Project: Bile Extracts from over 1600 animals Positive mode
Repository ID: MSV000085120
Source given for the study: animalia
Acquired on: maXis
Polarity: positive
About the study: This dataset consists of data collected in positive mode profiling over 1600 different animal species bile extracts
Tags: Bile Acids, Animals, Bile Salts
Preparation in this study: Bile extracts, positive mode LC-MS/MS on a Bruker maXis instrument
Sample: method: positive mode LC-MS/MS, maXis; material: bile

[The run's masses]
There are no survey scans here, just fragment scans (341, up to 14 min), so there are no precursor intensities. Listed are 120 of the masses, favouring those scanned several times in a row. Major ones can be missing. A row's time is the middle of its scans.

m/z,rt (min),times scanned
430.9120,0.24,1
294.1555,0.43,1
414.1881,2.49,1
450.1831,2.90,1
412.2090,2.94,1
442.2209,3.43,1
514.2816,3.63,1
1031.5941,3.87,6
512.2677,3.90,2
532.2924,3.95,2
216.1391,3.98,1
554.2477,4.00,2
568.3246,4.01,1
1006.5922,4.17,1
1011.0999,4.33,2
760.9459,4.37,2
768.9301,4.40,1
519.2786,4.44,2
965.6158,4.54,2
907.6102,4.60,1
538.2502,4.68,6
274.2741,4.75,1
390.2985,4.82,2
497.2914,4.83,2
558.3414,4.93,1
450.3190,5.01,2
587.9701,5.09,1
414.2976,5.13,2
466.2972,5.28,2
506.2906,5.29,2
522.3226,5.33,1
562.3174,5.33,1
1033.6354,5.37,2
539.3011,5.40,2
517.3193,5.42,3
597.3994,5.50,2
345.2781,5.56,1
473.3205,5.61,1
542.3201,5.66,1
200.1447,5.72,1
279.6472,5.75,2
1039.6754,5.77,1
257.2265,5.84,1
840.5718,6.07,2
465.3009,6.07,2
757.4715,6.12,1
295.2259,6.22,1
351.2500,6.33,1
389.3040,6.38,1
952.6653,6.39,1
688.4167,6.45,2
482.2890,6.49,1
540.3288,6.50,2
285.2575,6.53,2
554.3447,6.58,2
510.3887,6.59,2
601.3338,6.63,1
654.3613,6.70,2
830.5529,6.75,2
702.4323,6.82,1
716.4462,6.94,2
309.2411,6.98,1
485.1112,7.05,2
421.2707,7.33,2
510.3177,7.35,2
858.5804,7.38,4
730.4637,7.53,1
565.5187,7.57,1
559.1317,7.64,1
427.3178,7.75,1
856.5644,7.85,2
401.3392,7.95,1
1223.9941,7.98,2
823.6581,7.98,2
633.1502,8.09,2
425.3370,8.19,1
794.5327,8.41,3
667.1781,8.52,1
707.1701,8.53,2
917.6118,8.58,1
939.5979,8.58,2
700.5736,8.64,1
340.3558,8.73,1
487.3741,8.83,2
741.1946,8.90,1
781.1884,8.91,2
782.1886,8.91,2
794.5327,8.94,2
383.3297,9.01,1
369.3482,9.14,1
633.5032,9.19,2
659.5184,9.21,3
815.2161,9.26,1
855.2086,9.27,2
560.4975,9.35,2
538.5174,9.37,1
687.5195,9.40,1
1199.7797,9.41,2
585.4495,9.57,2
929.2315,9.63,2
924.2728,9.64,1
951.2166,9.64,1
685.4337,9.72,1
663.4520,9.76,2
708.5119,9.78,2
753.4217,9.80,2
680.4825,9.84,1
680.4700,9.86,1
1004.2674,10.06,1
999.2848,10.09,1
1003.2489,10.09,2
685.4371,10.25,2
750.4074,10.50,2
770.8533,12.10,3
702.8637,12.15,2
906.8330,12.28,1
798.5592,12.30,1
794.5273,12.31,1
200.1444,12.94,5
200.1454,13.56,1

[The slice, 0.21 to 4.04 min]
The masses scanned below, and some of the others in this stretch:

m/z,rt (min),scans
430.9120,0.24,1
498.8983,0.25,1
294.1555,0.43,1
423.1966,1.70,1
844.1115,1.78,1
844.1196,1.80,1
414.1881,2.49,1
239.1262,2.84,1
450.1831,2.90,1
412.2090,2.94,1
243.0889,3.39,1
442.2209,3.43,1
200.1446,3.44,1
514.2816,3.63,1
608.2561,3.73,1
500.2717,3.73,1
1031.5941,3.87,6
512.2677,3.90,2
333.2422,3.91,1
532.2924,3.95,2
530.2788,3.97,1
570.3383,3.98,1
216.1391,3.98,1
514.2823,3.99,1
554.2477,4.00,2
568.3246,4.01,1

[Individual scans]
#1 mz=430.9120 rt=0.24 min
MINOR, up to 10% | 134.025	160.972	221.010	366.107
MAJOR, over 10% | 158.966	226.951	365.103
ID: Likely salt cluster ion. Confidence 0.95.

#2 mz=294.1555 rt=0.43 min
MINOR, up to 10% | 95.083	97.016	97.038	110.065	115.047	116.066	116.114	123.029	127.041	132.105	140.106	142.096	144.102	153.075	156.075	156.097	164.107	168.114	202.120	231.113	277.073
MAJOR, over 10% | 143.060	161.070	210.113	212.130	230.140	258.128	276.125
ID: Tentative composition C12H24NO7+. Confidence 0.54.
Structure candidates for C12H23NO7 [M+H]+, most likely first:
0.16 CC(C)CC(NC(C=O)C(O)C(O)C(O)CO)C(=O)O
0.84 other
Assigned peaks:
123.029: C3H7O5+
144.102: C7H14NO2+
164.107: C10H14NO+
210.113: C11H16NO3+
212.130: C11H18NO3+
230.140: C11H20NO4+

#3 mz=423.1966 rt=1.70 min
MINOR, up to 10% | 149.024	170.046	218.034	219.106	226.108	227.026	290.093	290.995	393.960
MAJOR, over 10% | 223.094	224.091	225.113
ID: Formula candidates: C17H31N2O10+, score 0.13.

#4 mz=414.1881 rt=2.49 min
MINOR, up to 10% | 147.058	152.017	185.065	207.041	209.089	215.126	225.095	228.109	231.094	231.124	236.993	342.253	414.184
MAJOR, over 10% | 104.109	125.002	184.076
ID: Tentatively the lipid LPC 8:1;O2 (C16H32NO9P, [M+H]+). Confidence 0.78.
Assigned peaks:
125.002: C2H6O4P+
207.041: C7H12O5P+
231.124: C11H19O5+

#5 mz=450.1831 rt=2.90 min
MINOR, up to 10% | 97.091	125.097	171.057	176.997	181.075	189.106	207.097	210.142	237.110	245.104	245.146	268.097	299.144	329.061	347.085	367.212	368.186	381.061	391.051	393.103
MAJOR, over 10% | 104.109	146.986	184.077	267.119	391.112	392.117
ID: Probably LPC 9:1;O2, C17H34NO9P, as [M+Na]+. Confidence 0.87.
Assigned peaks:
125.097: C8H13O+
146.986: C4H4O4P+
184.077: C12H10NO+
267.119: C12H20NaO5+
368.186: C15H31NO7P+
391.112: C14H25NaO9P+

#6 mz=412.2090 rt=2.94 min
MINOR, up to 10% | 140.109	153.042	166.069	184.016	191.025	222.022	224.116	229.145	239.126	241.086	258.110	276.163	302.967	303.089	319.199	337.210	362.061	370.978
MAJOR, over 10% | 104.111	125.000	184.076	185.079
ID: C17H35NO8P+; most likely C17H34NO8P as [M+H]+. No structure assigned. This scan alone may not settle the call. Confidence 0.90.
Assigned peaks:
125.000: C2H6O4P+
184.076: C12H10NO+
229.145: C12H21O4+
241.086: C8H18O6P+
258.110: C8H21NO6P+

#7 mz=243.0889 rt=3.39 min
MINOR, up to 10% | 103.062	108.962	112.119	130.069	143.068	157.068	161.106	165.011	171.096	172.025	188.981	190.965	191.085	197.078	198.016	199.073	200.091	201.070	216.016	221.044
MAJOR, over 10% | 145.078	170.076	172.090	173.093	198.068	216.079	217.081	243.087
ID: Likely lumichrome, Cc1cc2nc3[nH]c(=O)[nH]c(=O)c3nc2cc1C (C12H10N4O2, [M+H]+).

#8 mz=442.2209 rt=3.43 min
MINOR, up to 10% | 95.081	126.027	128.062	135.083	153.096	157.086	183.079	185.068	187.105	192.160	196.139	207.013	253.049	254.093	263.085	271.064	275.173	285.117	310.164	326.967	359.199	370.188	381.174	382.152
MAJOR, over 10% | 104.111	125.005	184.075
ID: Tentative composition C18H37NO9P+. Confidence 0.69.
Structure candidates for C18H36NO9P [M+H]+, most likely first:
0.13 CC(=O)OC(COCCCCCCCC(=O)O)COP(=O)([O-])OCC[N+](C)(C)C
0.87 other
Assigned peaks:
157.086: C8H13O3+
183.079: C6H16O4P+
184.075: C5H15NO4P+
253.049: C8H14O7P+

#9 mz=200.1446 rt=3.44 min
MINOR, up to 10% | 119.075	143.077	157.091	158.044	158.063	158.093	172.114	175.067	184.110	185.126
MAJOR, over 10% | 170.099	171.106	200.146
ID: Tentative composition C14H18N+. This scan alone may not settle the call.

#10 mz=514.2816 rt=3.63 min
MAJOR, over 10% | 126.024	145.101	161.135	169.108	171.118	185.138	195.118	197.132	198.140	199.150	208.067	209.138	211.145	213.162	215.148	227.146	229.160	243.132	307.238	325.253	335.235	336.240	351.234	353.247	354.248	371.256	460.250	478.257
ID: C26H44NO7S+; most likely C26H43NO7S as [M+H]+. No structure assigned.

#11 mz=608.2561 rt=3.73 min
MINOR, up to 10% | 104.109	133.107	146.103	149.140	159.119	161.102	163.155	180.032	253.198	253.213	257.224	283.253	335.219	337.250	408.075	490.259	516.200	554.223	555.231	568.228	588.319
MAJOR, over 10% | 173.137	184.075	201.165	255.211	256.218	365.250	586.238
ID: By mass alone: 163.155 C6H19N4O+, 149.140 C5H17N4O+, 104.109 C5H14NO+.

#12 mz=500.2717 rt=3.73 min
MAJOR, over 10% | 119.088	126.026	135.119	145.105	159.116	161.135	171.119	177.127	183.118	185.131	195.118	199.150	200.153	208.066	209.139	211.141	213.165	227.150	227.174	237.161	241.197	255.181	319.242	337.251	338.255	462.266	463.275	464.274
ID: By mass alone: 171.119 C13H15+, 135.119 C10H15+.

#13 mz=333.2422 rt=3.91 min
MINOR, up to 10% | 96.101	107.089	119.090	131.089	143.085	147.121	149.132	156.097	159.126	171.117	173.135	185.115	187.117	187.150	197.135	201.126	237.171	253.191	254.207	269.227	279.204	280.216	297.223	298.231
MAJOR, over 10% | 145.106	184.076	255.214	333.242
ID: Neutral losses: 2 H2O to 297.223, CH2O2 + H2O to 269.227.

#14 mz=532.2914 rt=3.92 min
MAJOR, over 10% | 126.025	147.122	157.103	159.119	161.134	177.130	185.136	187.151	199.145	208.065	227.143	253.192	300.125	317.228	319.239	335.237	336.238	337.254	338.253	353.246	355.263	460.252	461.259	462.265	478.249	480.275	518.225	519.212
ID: C26H46NO8S+; most likely C26H45NO8S as [M+H]+. No structure assigned. Confidence 0.82. Likely class: Steroids and steroid derivatives.
Assigned peaks:
147.122: C8H19S+
157.103: C12H13+
159.119: C12H15+
161.134: C12H17+
177.130: C9H21OS+
185.136: C11H21S+
208.065: C7H14NO4S+
227.143: C16H19O+
317.228: C24H29+
335.237: C24H31O+
337.254: C24H33O+
353.246: C24H33O2+
355.263: C24H35O2+
460.252: C26H38NO4S+
461.259: C23H41O7S+
478.249: C22H40NO8S+

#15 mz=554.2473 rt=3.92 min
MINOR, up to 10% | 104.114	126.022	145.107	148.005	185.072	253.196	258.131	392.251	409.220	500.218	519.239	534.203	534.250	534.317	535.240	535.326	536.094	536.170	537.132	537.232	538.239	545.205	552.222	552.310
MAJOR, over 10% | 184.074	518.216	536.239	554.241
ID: Neutral losses: H2O to 536.239, 3 H2O to 500.218. Formula candidates: C27H37N3NaO8+, score 0.34.

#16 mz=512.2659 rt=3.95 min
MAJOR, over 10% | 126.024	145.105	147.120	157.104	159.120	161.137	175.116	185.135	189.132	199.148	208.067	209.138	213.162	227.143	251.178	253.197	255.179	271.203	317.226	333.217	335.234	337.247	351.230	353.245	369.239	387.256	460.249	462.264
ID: Tentative composition C26H42NO7S+. Confidence 0.88.
Assigned peaks:
145.105: C8H17S+
147.120: C8H19S+
157.104: C9H17S+
159.120: C9H19S+
161.137: C9H21S+
175.116: C9H19OS+
185.135: C11H21S+
189.132: C10H21OS+
199.148: C15H19+
227.143: C16H19O+
251.178: C19H23+
253.197: C19H25+
255.179: C15H27OS+
317.226: C24H29+

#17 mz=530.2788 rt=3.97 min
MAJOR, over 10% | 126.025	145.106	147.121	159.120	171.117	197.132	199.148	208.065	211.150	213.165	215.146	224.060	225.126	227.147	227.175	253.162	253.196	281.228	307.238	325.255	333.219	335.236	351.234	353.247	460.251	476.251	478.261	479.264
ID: Tentative composition C26H44NO8S+. This scan alone may not settle the call. Confidence 0.84.
Assigned peaks:
145.106: C8H17S+
147.121: C8H19S+
159.120: C9H19S+
171.117: C13H15+
197.132: C15H17+
199.148: C15H19+
208.065: C7H14NO4S+
211.150: C16H19+
213.165: C16H21+
215.146: C12H23OS+
224.060: C7H14NO5S+
227.147: C13H23OS+
253.162: C15H25OS+
253.196: C19H25+
281.228: C21H29+
335.236: C24H31O+
351.234: C24H31O2+
353.247: C24H33O2+
476.251: C26H38NO5S+

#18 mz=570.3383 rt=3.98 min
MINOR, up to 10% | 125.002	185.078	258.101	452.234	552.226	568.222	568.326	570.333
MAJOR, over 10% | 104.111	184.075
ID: Tentatively the lipid LPC 18:1;O3 (C26H52NO10P, [M+H]+). Confidence 0.90.
Assigned peaks:
184.075: C5H15NO4P+

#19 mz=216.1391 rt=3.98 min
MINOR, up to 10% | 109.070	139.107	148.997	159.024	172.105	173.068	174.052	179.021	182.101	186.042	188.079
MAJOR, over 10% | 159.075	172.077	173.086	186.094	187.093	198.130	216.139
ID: Tentative composition C14H18NO+.

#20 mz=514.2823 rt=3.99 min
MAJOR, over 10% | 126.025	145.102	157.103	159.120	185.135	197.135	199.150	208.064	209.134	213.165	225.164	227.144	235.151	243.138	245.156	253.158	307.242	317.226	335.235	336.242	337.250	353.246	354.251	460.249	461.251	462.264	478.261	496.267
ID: Ion formula C26H44NO7S+; adduct and structure open. Confidence 1.00.
Assigned peaks:
145.102: C11H13+
157.103: C12H13+
159.120: C9H19S+
185.135: C11H21S+
197.135: C12H21S+
199.150: C15H19+
208.064: C7H14NO4S+
209.134: C16H17+
213.165: C16H21+
225.164: C17H21+
227.144: C16H19O+
243.138: C16H19O2+
245.156: C16H21O2+
253.158: C18H21O+
307.242: C23H31+
317.226: C24H29+
336.242: C16H34NO6+
478.261: C26H40NO5S+

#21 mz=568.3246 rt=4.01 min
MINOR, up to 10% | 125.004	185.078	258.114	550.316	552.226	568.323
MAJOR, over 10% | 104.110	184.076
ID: Tentatively the lipid PC 18:1;O2 (C26H50NO10P, [M+H]+). Confidence 0.87.
Assigned peaks:
184.076: C12H10NO+
568.323: C26H51NO10P+ precursor

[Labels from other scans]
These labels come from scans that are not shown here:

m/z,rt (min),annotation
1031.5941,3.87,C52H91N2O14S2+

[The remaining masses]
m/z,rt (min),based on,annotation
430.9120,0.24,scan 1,probably a salt cluster ion
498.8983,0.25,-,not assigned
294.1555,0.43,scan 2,tentatively C12H24NO7+
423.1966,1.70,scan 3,not assigned
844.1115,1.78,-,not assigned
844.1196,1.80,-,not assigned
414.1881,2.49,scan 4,"tentatively LPC 8:1;O2, C16H32NO9P [M+H]+"
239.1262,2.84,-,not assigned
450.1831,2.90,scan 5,"likely LPC 9:1;O2, C17H34NO9P [M+Na]+"
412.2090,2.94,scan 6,probably C17H34NO8P [M+H]+
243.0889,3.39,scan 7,"likely lumichrome, C12H10N4O2 [M+H]+"
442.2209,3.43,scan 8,tentatively C18H37NO9P+
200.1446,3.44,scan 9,tentatively C14H18N+
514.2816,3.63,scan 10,probably C26H43NO7S [M+H]+
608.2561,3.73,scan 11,not assigned
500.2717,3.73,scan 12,not assigned
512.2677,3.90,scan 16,tentatively C26H42NO7S+
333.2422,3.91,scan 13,not assigned
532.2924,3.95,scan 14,probably C26H45NO8S [M+H]+
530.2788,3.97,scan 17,tentatively C26H44NO8S+
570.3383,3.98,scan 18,"tentatively LPC 18:1;O3, C26H52NO10P [M+H]+"
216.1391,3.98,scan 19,tentatively C14H18NO+
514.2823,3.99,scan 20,C26H44NO7S+
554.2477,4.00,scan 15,not assigned
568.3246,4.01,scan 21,"tentatively PC 18:1;O2, C26H50NO10P [M+H]+"